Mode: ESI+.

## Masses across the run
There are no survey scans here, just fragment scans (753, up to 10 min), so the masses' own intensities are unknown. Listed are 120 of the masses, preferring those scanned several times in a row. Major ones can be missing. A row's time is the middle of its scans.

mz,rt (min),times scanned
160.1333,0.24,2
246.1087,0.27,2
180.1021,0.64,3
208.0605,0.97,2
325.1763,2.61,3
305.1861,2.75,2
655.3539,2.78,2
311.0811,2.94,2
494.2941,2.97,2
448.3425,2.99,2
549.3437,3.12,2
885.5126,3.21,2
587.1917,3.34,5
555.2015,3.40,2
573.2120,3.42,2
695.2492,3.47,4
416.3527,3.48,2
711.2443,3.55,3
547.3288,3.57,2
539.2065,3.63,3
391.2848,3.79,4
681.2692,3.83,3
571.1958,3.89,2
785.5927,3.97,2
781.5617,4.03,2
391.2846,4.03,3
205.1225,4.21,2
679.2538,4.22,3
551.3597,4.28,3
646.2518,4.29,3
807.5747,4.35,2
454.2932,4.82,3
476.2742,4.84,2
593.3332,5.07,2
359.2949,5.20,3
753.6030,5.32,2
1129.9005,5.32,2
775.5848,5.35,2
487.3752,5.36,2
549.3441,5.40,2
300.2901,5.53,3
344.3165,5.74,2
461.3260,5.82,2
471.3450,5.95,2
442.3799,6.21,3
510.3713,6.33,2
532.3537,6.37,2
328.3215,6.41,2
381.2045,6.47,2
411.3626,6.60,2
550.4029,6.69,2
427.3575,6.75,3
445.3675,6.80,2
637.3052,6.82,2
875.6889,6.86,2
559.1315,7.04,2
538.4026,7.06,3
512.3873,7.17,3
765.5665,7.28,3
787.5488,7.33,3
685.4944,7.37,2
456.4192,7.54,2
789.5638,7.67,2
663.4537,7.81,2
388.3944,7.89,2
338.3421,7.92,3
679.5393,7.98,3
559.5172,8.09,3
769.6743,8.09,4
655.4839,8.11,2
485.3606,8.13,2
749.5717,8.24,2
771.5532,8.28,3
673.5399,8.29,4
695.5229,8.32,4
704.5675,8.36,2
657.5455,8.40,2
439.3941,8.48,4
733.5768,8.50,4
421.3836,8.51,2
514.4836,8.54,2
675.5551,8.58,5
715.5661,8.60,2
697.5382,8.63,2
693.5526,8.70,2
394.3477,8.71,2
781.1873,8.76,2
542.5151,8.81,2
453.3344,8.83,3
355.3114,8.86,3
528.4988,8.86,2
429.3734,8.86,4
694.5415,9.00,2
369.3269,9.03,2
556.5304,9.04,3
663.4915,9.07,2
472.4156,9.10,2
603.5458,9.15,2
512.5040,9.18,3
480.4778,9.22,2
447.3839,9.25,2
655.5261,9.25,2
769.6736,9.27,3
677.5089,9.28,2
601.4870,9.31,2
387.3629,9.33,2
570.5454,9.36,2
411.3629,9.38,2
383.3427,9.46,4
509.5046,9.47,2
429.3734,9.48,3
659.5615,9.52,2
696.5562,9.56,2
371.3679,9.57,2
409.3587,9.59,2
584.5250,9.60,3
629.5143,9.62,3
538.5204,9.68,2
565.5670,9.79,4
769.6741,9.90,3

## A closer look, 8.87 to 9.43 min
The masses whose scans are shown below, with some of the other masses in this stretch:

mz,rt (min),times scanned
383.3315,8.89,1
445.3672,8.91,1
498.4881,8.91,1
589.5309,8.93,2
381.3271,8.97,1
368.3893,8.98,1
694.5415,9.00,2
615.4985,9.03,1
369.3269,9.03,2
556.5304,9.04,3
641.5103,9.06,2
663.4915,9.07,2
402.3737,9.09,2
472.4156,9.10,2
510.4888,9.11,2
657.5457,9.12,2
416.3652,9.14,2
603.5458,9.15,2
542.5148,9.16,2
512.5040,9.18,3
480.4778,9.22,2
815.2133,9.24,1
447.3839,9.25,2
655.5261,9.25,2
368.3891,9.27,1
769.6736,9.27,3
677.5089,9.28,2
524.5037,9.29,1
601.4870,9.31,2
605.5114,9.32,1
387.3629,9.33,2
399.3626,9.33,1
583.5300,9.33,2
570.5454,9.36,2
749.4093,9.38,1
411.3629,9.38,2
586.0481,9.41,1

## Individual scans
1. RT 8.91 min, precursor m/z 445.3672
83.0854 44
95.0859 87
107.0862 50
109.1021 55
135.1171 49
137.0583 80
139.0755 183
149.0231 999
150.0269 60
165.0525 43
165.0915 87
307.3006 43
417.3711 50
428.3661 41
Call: Tentative composition C29H49O3+.
Annotated peaks: 307.3006: C21H39O+ | 165.0915: C10H13O2+ | 149.0231: C8H5O3+ | 139.0755: C8H11O2+ | 135.1171: C10H15+ | 109.1021: C8H13+ | 107.0862: C8H11+ | 95.0859: C7H11+ | 83.0854: C6H11+

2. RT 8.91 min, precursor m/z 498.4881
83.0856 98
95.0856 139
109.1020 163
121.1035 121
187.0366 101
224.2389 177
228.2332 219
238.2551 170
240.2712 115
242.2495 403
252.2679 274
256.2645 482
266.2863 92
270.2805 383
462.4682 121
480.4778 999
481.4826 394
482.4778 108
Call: Likely formula C31H63NO3 ([M+H]+, ion C31H64NO3+). Class: Sphingolipids.
Annotated peaks: 480.4778: C31H62NO2+ loss of H2O | 462.4682: C31H60NO+ loss of 2 H2O | 256.2645: C16H34NO+ | 252.2679: C17H34N+ | 228.2332: C14H30NO+ | 109.1020: C8H13+ | 95.0856: C7H11+ | 83.0856: C6H11+

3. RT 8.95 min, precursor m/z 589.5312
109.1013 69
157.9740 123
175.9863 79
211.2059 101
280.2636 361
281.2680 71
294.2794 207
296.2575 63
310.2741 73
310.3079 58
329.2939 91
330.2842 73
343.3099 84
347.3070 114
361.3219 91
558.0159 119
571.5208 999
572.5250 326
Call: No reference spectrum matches. No confident formula. Mass differences fit H2O to 571.5208. Low-mass fragments fit 109.1013 C8H13+.

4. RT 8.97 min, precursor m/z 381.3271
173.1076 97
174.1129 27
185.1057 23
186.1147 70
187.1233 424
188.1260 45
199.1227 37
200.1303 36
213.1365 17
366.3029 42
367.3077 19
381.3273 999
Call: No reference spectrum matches. Candidate ion formulas, none certain: C26H41N2+, score 0.55. Top candidate: [M+H]+ of C26H40N2. If C26H41N2+: fragment formulas: 199.1227 C13H15N2+, 187.1233 C12H15N2+, 173.1076 C11H13N2+.

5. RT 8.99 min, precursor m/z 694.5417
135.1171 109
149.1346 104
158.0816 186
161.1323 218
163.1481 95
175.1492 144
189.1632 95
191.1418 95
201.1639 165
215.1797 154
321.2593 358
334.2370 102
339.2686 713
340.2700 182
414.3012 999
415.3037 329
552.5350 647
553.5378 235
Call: Tentatively CCCCCC=CCC=CCCCCCCCC(=O)OC1CCC2(C)C(CCC3C2CC(O)C2(C)C(C(C)CCC(=O)NCC(=O)O)CCC32)C1 or a related isomer (C44H73NO6, [M+H-H2O]+).
Annotated peaks: 414.3012: C26H40NO3+ | 339.2686: C24H35O+ | 334.2370: C20H32NO3+ | 215.1797: C16H23+ | 201.1639: C15H21+ | 189.1632: C14H21+ | 175.1492: C13H19+ | 163.1481: C12H19+ | 161.1323: C12H17+ | 158.0816: C7H12NO3+ | 135.1171: C10H15+

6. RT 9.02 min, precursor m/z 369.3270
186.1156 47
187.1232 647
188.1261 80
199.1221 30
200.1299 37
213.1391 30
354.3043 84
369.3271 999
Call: Tentative composition C25H41N2+.
Annotated peaks: 369.3271: precursor | 354.3043: C24H38N2+• | 213.1391: C14H17N2+ | 187.1232: C12H15N2+

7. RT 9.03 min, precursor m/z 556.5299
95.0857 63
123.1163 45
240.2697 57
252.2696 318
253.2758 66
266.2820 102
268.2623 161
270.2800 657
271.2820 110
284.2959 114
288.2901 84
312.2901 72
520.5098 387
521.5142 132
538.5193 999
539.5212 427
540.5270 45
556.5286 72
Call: Likely formula C34H69NO4 ([M+H]+, ion C34H70NO4+). Class: Sphingolipids.
Annotated peaks: 556.5286: precursor | 538.5193: C34H68NO3+ loss of H2O | 520.5098: C34H66NO2+ loss of 2 H2O | 312.2901: C19H38NO2+ | 288.2901: C17H38NO2+ | 284.2959: C18H38NO+ | 270.2800: C17H36NO+ | 252.2696: C17H34N+ | 240.2697: C16H34N+ | 123.1163: C9H15+ | 95.0857: C7H11+

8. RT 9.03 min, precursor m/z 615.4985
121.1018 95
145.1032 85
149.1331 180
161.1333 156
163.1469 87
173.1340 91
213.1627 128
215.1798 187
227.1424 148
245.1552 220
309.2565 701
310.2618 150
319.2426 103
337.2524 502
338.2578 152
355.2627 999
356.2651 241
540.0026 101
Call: Tentative composition C39H67O5+.
Annotated peaks: 355.2627: C24H35O2+ | 337.2524: C24H33O+ | 319.2426: C24H31+ | 227.1424: C16H19O+ | 215.1798: C16H23+ | 161.1333: C12H17+ | 149.1331: C11H17+ | 121.1018: C9H13+

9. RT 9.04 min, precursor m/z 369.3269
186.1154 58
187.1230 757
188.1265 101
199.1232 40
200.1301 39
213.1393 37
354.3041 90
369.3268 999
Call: Tentative composition C25H41N2+.
Annotated peaks: 369.3268: precursor | 354.3041: C24H38N2+• | 213.1393: C14H17N2+ | 199.1232: C13H15N2+ | 187.1230: C12H15N2+

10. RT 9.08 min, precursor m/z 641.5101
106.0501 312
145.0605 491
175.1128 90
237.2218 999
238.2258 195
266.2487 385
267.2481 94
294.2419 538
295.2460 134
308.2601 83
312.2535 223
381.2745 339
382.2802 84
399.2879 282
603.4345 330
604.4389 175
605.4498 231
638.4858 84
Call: Likely formula C36H68N2O7 ([M+H]+, ion C36H69N2O7+). Class: Carboxylic acids and derivatives.
Chance of each structure for C36H68N2O7 [M+H]+: Topostin D (D640), CCCCCCCCCCCCCC(CC(=O)NCC(=O)NC(CO)C(=O)O)OC(=O)CCCCCCCCCCCC(C)C: 0.21 | CC(C)CCCCCCCCCCCC(=O)OC(CCCCCCCCCCC(C)C)CC(=O)NCC(=O)NC(CO)C(=O)O: 0.20 | NAGlySer 15:0/16:0, CCCCCCCCCCCCCCC(=O)OC(CCCCCCCC)CCCCCCC(=O)NCC(=O)NC(CO)C(=O)O: 0.13 | none of these: 0.46
Annotated peaks: 381.2745: C21H37N2O4+ | 312.2535: C18H34NO3+ | 266.2487: C17H32NO+ | 237.2218: C16H29O+ | 175.1128: C12H15O+ | 145.0605: C5H9N2O3+ | 106.0501: C3H8NO3+

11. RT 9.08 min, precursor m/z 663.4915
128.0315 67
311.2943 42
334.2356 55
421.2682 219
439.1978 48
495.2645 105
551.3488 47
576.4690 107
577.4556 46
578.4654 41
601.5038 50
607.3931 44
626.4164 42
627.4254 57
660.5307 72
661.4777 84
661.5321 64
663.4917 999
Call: Comes out with scan 10, and the two masses fit one molecule, C36H68N2O7, as [M+H]+ there and [M+Na]+ here. That would make the ion C36H68N2NaO7+.

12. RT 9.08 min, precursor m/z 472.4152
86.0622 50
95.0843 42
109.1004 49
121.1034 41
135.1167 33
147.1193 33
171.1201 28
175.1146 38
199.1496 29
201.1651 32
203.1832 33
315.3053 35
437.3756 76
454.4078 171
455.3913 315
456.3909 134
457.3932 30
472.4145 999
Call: Tentative composition C31H54NO2+.

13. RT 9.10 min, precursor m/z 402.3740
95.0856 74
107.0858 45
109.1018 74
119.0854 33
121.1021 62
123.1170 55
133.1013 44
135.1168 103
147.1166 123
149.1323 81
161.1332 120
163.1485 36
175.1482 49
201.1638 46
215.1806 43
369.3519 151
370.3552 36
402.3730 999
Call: Likely formula C27H47NO ([M+H]+, ion C27H48NO+). Class: Steroids and steroid derivatives.
Chance of each structure for C27H47NO [M+H]+: CC(C)CCCC(C)C1CCC2C3CC=C4CC(NO)CCC4(C)C3CCC12C: 0.28 | CNC(C)CCCC(C)C1CCC2C3CC=C4CC(O)CCC4(C)C3CCC12C: 0.06 | CC(C)CCCC(C)C1CCC2C3CC=C4CC(ON)CCC4(C)C3CCC12C: 0.05 | CC(C)CCCC(C)C1CCC2C3CC(=NO)C4CCCCC4(C)C3CCC12C: 0.04 | none of these: 0.57
Annotated peaks: 402.3730: precursor | 215.1806: C16H23+ | 201.1638: C15H21+ | 175.1482: C13H19+ | 163.1485: C12H19+ | 161.1332: C12H17+ | 149.1323: C11H17+ | 147.1166: C11H15+ | 135.1168: C10H15+ | 133.1013: C10H13+ | 123.1170: C9H15+ | 121.1021: C9H13+ | 119.0854: C9H11+ | 109.1018: C8H13+ | 107.0858: C8H11+ | 95.0856: C7H11+

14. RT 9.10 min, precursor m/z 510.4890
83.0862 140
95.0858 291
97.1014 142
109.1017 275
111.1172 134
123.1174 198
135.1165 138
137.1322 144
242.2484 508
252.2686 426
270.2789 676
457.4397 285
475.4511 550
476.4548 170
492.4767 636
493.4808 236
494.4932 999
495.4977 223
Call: The ion is C32H64NO3+.
Annotated peaks: 492.4767: C32H62NO2+ loss of H2O | 475.4511: C32H59O2+ loss of H2O + NH3 | 457.4397: C32H57O+ loss of 2 H2O + NH3 | 270.2789: C17H36NO+ | 252.2686: C17H34N+ | 242.2484: C15H32NO+ | 137.1322: C10H17+ | 135.1165: C10H15+ | 123.1174: C9H15+ | 111.1172: C8H15+ | 109.1017: C8H13+ | 97.1014: C7H13+ | 95.0858: C7H11+ | 83.0862: C6H11+

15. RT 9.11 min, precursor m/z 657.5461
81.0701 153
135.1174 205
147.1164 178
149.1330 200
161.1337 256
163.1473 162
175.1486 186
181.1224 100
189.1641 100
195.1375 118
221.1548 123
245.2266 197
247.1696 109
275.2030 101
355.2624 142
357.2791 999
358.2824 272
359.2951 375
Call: Tentative composition C42H73O5+. Class: Steroids and steroid derivatives.
Chance of each structure for C42H72O5 [M+H]+: CCCCCCCCC=CCCCCCCCC(=O)OC1CCC2(C)C(C1)CC(O)C1C2CCC2(C)C(C(C)CCC(=O)O)CCC12 (in silico): 0.11 | CCCCCCCCC=CCCCCCCCC(=O)OC1CC2CC(O)CCC2(C)C2CCC3(C)C(C(C)CCC(=O)O)CCC3C12: 0.05 | none of these: 0.84
Annotated peaks: 359.2951: C24H39O2+ | 357.2791: C24H37O2+ | 355.2624: C24H35O2+ | 247.1696: C16H23O2+ | 245.2266: C18H29+ | 221.1548: C14H21O2+ | 195.1375: C12H19O2+ | 189.1641: C14H21+ | 181.1224: C11H17O2+ | 175.1486: C13H19+ | 163.1473: C12H19+ | 149.1330: C11H17+ | 147.1164: C11H15+ | 135.1174: C10H15+ | 81.0701: C6H9+

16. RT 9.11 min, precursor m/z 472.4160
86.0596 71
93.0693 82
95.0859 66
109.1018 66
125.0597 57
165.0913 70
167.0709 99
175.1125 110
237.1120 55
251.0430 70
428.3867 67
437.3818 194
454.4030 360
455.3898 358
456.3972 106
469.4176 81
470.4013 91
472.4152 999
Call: Tentative composition C31H54NO2+.

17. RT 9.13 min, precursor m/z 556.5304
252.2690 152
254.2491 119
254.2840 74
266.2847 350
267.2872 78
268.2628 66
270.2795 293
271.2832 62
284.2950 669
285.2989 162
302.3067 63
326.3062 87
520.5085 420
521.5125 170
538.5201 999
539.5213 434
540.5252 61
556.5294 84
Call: Likely the lipid Cer 34:0;O3 (C34H69NO4, [M+H]+).
Annotated peaks: 556.5294: precursor | 538.5201: C34H68NO3+ loss of H2O | 520.5085: C34H66NO2+ loss of 2 H2O | 326.3062: C20H40NO2+ | 302.3067: C18H40NO2+ | 284.2950: C18H38NO+ | 270.2795: C17H36NO+ | 268.2628: C17H34NO+ | 266.2847: C18H36N+ | 254.2840: C17H36N+ | 254.2491: C16H32NO+ | 252.2690: C17H34N+

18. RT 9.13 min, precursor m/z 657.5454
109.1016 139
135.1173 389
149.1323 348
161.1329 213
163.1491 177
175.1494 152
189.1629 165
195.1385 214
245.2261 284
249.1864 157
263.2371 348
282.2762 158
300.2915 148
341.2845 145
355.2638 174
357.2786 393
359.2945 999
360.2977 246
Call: Likely formula C42H72O5 ([M+H]+, ion C42H73O5+). Class: Steroids and steroid derivatives.
Chance of each structure for C42H72O5 [M+H]+: CCCCCCC(O)CC=CCCCCCCCC(=O)OC1CCC2(C)C(CCC3C2CCC2(C)C(C(C)CCC(=O)O)CCC32)C1 (in silico): 0.11 | CCCCCCC(O)CC=CCCCCCCCC(=O)OC1CC2C(CCC3CCCCC32C)C2CCC(C(C)CCC(=O)O)C12C (in silico): 0.06 | none of these: 0.83
Annotated peaks: 359.2945: C24H39O2+ | 357.2786: C24H37O2+ | 355.2638: C24H35O2+ | 341.2845: C24H37O+ | 263.2371: C18H31O+ | 245.2261: C18H29+ | 195.1385: C12H19O2+ | 163.1491: C12H19+ | 161.1329: C12H17+ | 149.1323: C11H17+ | 135.1173: C10H15+ | 109.1016: C8H13+

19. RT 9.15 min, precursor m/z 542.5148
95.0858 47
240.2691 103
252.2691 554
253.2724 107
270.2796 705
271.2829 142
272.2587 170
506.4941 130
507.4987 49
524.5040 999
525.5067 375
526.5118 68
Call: Likely formula C33H67NO4 ([M+H]+, ion C33H68NO4+). Class: Sphingolipids.
Annotated peaks: 524.5040: C33H66NO3+ loss of H2O | 506.4941: C33H64NO2+ loss of 2 H2O | 272.2587: C16H34NO2+ | 270.2796: C17H36NO+ | 252.2691: C17H34N+ | 240.2691: C16H34N+ | 95.0858: C7H11+

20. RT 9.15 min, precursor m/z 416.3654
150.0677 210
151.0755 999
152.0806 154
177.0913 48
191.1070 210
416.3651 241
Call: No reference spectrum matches. Candidate ion formulas, none certain: C24H51NO2P+, score 0.10. Low-mass fragments fit 151.0755 C9H11O2+.

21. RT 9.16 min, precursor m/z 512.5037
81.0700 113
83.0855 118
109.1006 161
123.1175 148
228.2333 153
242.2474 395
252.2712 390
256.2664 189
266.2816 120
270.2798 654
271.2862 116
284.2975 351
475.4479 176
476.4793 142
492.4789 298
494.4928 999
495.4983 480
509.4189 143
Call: Likely formula C32H65NO3 ([M+H]+, ion C32H66NO3+). Class: Sphingolipids.
Annotated peaks: 494.4928: C32H64NO2+ loss of H2O | 270.2798: C17H36NO+ | 242.2474: C15H32NO+ | 228.2333: C14H30NO+ | 123.1175: C9H15+ | 109.1006: C8H13+ | 83.0855: C6H11+ | 81.0700: C6H9+

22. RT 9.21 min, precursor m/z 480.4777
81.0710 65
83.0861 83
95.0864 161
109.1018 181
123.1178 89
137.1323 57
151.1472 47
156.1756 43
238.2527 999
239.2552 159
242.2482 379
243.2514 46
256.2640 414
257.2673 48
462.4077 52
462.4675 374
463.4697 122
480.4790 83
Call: Tentatively the lipid Cer 31:0;O2 (C31H63NO3, [M+H-H2O]+).
Annotated peaks: 480.4790: precursor | 462.4675: C31H60NO+ loss of H2O | 256.2640: C16H34NO+ | 242.2482: C15H32NO+ | 238.2527: C16H32N+ | 156.1756: C10H22N+ | 137.1323: C10H17+ | 123.1178: C9H15+ | 109.1018: C8H13+ | 95.0864: C7H11+ | 83.0861: C6H11+

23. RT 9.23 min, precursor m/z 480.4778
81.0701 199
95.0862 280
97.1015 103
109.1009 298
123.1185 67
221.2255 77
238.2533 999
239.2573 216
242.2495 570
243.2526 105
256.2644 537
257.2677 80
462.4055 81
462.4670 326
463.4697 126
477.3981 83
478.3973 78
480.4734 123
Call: Tentatively the lipid Cer 31:0;O2 (C31H63NO3, [M+H-H2O]+).
Annotated peaks: 480.4734: precursor | 462.4670: C31H60NO+ loss of H2O | 256.2644: C16H34NO+ | 238.2533: C16H32N+ | 109.1009: C8H13+ | 97.1015: C7H13+ | 95.0862: C7H11+ | 81.0701: C6H9+

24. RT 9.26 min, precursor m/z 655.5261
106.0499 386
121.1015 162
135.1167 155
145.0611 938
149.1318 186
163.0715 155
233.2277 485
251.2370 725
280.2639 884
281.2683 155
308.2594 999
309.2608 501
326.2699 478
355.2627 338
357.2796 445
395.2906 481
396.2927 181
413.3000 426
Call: Likely formula C37H70N2O7 ([M+H]+, ion C37H71N2O7+). Class: Carboxylic acids and derivatives.
Chance of each structure for C37H70N2O7 [M+H]+: CC(C)CCCCCCCCCCCC(=O)OC(CCCCCCCCCCCC(C)C)CC(=O)NCC(=O)NC(CO)C(=O)O: 0.49 | NAGlySer 15:0/17:0, CCCCCCCCCCCCCCC(=O)OC(CCCCCCCC)CCCCCCCC(=O)NCC(=O)NC(CO)C(=O)O: 0.05 | none of these: 0.46
Annotated peaks: 395.2906: C22H39N2O4+ | 357.2796: C24H37O2+ | 355.2627: C24H35O2+ | 326.2699: C19H36NO3+ | 308.2594: C19H34NO2+ | 280.2639: C18H34NO+ | 251.2370: C17H31O+ | 163.0715: C5H11N2O4+ | 149.1318: C11H17+ | 145.0611: C5H9N2O3+ | 135.1167: C10H15+ | 121.1015: C9H13+ | 106.0499: C3H8NO3+

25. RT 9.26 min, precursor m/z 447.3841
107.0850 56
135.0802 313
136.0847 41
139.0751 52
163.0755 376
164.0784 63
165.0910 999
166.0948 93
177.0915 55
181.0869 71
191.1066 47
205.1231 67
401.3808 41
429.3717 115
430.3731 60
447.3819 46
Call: Likely formula C29H50O3 ([M+H]+, ion C29H51O3+). Class: Prenol lipids.
Chance of each structure for C29H50O3 [M+H]+: Tocopherylquinone, CC1=C(C)C(=O)C(CCC(C)(O)CCCC(C)CCCC(C)CCCC(C)C)=C(C)C1=O: 0.50 | CC1=C(C)C(=O)C2(CCC(C)CCCC(C)CCCC(C)CCCC(C)C)OC2(C)C1=O: 0.06 | CC1=C(C)C2=C(CCC(C)(CCCC(C)CCCC(C)CCCC(C)C)O2)C(C)(O)C1=O: 0.06 | Cc1c(O)c(C)c2c(c1CO)OC(C)(CCCC(C)CCCC(C)CCCC(C)C)CC2: 0.05 | CC1=C(C)C(C)(O)C(=O)C2=C1OC(C)(CCCC(C)CCCC(C)CCCC(C)C)CC2: 0.04 | none of these: 0.29
Annotated peaks: 447.3819: precursor | 205.1231: C13H17O2+ | 191.1066: C12H15O2+ | 181.0869: C10H13O3+ | 177.0915: C11H13O2+ | 165.0910: C10H13O2+ | 163.0755: C10H11O2+ | 139.0751: C8H11O2+ | 135.0802: C9H11O+ | 107.0850: C8H11+

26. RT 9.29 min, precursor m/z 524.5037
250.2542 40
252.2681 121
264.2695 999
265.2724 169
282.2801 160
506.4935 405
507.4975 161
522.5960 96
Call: [M+H]+ of Cer 18:1;O2/15:0, C33H65NO3 (rule-based lipid annotation). Double-bond positions are not determined.
Annotated peaks: 506.4935: C33H64NO2+ loss of H2O | 282.2801: C18H36NO+ | 264.2695: C18H34N+ | 252.2681: C17H34N+ | 250.2542: C17H32N+

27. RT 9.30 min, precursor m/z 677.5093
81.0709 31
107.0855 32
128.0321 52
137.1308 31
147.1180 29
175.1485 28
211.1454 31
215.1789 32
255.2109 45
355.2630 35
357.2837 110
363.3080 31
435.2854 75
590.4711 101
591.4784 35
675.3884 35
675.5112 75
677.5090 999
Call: Comes out with scan 24, and the two masses fit one molecule, C37H70N2O7, as [M+H]+ there and [M+Na]+ here. That would make the ion C37H70N2NaO7+.

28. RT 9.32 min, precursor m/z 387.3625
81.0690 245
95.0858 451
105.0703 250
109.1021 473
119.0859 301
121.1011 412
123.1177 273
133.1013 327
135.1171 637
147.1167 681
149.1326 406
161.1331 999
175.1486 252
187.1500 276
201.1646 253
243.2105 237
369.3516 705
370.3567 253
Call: Likely formula C27H46O ([M+H]+, ion C27H47O+). Class: Steroids and steroid derivatives.
Chance of each structure for C27H46O [M+H]+: Cholestan-3-One, CC(C)CCCC(C)C1CCC2C3CCC4CC(=O)CCC4(C)C3CCC12C: 0.29 | CC(C)CCCC(C)C1CCC2C3CCC4CC(O)CCC45CC35CCC12C: 0.05 | none of these: 0.66
Annotated peaks: 369.3516: C27H45+ loss of H2O | 243.2105: C18H27+ | 201.1646: C15H21+ | 175.1486: C13H19+ | 161.1331: C12H17+ | 149.1326: C11H17+ | 147.1167: C11H15+ | 135.1171: C10H15+ | 133.1013: C10H13+ | 123.1177: C9H15+ | 121.1011: C9H13+ | 119.0859: C9H11+ | 109.1021: C8H13+ | 105.0703: C8H9+ | 95.0858: C7H11+ | 81.0690: C6H9+

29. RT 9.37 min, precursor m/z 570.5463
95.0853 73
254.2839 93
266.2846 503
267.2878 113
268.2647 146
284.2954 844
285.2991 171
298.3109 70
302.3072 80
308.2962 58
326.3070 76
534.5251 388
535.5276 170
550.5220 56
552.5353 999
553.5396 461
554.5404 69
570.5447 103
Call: Tentatively the lipid Cer 35:0;O3 (C35H71NO4, [M+H]+).
Annotated peaks: 570.5447: precursor | 552.5353: C35H70NO3+ loss of H2O | 534.5251: C35H68NO2+ loss of 2 H2O | 298.3109: C19H40NO+ | 284.2954: C18H38NO+ | 268.2647: C17H34NO+ | 266.2846: C18H36N+ | 254.2839: C17H36N+ | 95.0853: C7H11+

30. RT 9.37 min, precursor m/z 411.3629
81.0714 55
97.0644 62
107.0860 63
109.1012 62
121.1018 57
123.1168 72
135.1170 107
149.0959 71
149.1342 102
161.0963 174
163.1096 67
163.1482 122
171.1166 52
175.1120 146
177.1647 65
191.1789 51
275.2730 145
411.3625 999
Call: The ion is C29H47O+. Class: Steroids and steroid derivatives.
Chance of each structure for C29H46O [M+H]+: Stigmasta-4,6-dien-3-one, CCC(CCC(C)C1CCC2C3C=CC4=CC(=O)CCC4(C)C3CCC12C)C(C)C: 0.36 | Stigmasta-3,5-dien-7-one, CCC(CCC(C)C1CCC2C3C(=O)C=C4C=CCCC4(C)C3CCC12C)C(C)C: 0.06 | none of these: 0.58
Annotated peaks: 411.3625: precursor | 275.2730: C20H35+ | 191.1789: C14H23+ | 177.1647: C13H21+ | 175.1120: C12H15O+ | 171.1166: C13H15+ | 163.1482: C12H19+ | 161.0963: C11H13O+ | 149.0959: C10H13O+ | 135.1170: C10H15+ | 123.1168: C9H15+ | 121.1018: C9H13+ | 109.1012: C8H13+ | 107.0860: C8H11+ | 97.0644: C6H9O+

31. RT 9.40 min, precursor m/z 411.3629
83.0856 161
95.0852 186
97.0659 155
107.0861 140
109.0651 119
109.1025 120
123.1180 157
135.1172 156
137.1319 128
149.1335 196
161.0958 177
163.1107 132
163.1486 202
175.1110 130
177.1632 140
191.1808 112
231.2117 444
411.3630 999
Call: Tentative composition C29H47O+.
Annotated peaks: 411.3630: precursor | 231.2117: C17H27+ | 177.1632: C13H21+ | 175.1110: C12H15O+ | 163.1486: C12H19+ | 161.0958: C11H13O+ | 149.1335: C11H17+ | 137.1319: C10H17+ | 135.1172: C10H15+ | 109.0651: C7H9O+ | 107.0861: C8H11+ | 95.0852: C7H11+ | 83.0856: C6H11+

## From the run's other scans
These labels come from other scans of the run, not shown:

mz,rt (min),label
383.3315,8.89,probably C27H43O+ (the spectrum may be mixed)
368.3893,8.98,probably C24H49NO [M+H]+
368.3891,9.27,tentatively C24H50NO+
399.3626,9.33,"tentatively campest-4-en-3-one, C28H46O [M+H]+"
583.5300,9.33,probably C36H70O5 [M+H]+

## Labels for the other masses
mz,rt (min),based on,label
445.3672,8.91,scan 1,tentatively C29H49O3+
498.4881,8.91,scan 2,probably C31H63NO3 [M+H]+
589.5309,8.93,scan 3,no label
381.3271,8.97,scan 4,no label
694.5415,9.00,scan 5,"tentatively CCCCCC=CCC=CCCCCCCCC(=O)OC1CCC2(C)C(CCC3C2CC(O)C2(C)C(C(C)CCC(=O)NCC(=O)O)CCC32)C1 or an isomer, C44H73NO6 [M+H-H2O]+"
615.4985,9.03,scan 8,tentatively C39H67O5+
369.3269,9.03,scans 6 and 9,tentatively C25H41N2+
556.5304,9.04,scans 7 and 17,"likely Cer 34:0;O3, C34H69NO4 [M+H]+"
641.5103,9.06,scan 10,probably C36H68N2O7 [M+H]+
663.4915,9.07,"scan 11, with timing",probably [M+Na]+ of the molecule that gives 641.5103 (C36H68N2O7)
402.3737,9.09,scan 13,probably C27H47NO [M+H]+
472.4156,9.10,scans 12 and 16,tentatively C31H54NO2+
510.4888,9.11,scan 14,C32H64NO3+
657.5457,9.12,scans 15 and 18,probably C42H72O5 [M+H]+
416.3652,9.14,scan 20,no label
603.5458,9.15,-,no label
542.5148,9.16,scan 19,probably C33H67NO4 [M+H]+
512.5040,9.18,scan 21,probably C32H65NO3 [M+H]+
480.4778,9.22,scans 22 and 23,"tentatively Cer 31:0;O2, C31H63NO3 [M+H-H2O]+"
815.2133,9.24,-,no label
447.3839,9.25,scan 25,probably C29H50O3 [M+H]+
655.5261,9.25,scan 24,probably C37H70N2O7 [M+H]+
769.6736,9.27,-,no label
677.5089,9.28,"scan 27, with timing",probably [M+Na]+ of the molecule that gives 655.5261 (C37H70N2O7)
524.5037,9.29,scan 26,"Cer 18:1;O2/15:0, C33H65NO3 [M+H]+"
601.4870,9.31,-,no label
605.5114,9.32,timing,probably [M+Na]+ of the molecule that gives 583.5300 (C36H70O5)
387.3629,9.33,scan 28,probably C27H46O [M+H]+
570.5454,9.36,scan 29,"tentatively Cer 35:0;O3, C35H71NO4 [M+H]+"
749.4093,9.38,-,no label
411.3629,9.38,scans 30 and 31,C29H47O+
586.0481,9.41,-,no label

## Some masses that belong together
- At 9.06 min, 2 masses probably come from one molecule, C36H68N2O7: 641.5103 [M+H]+ and 663.4915 [M+Na]+.
- At 9.25 min, 2 masses probably come from one molecule, C37H70N2O7: 655.5261 [M+H]+ and 677.5089 [M+Na]+.
- At 9.33 min, 2 masses probably come from one molecule, C36H70O5: 583.5300 [M+H]+ and 605.5114 [M+Na]+.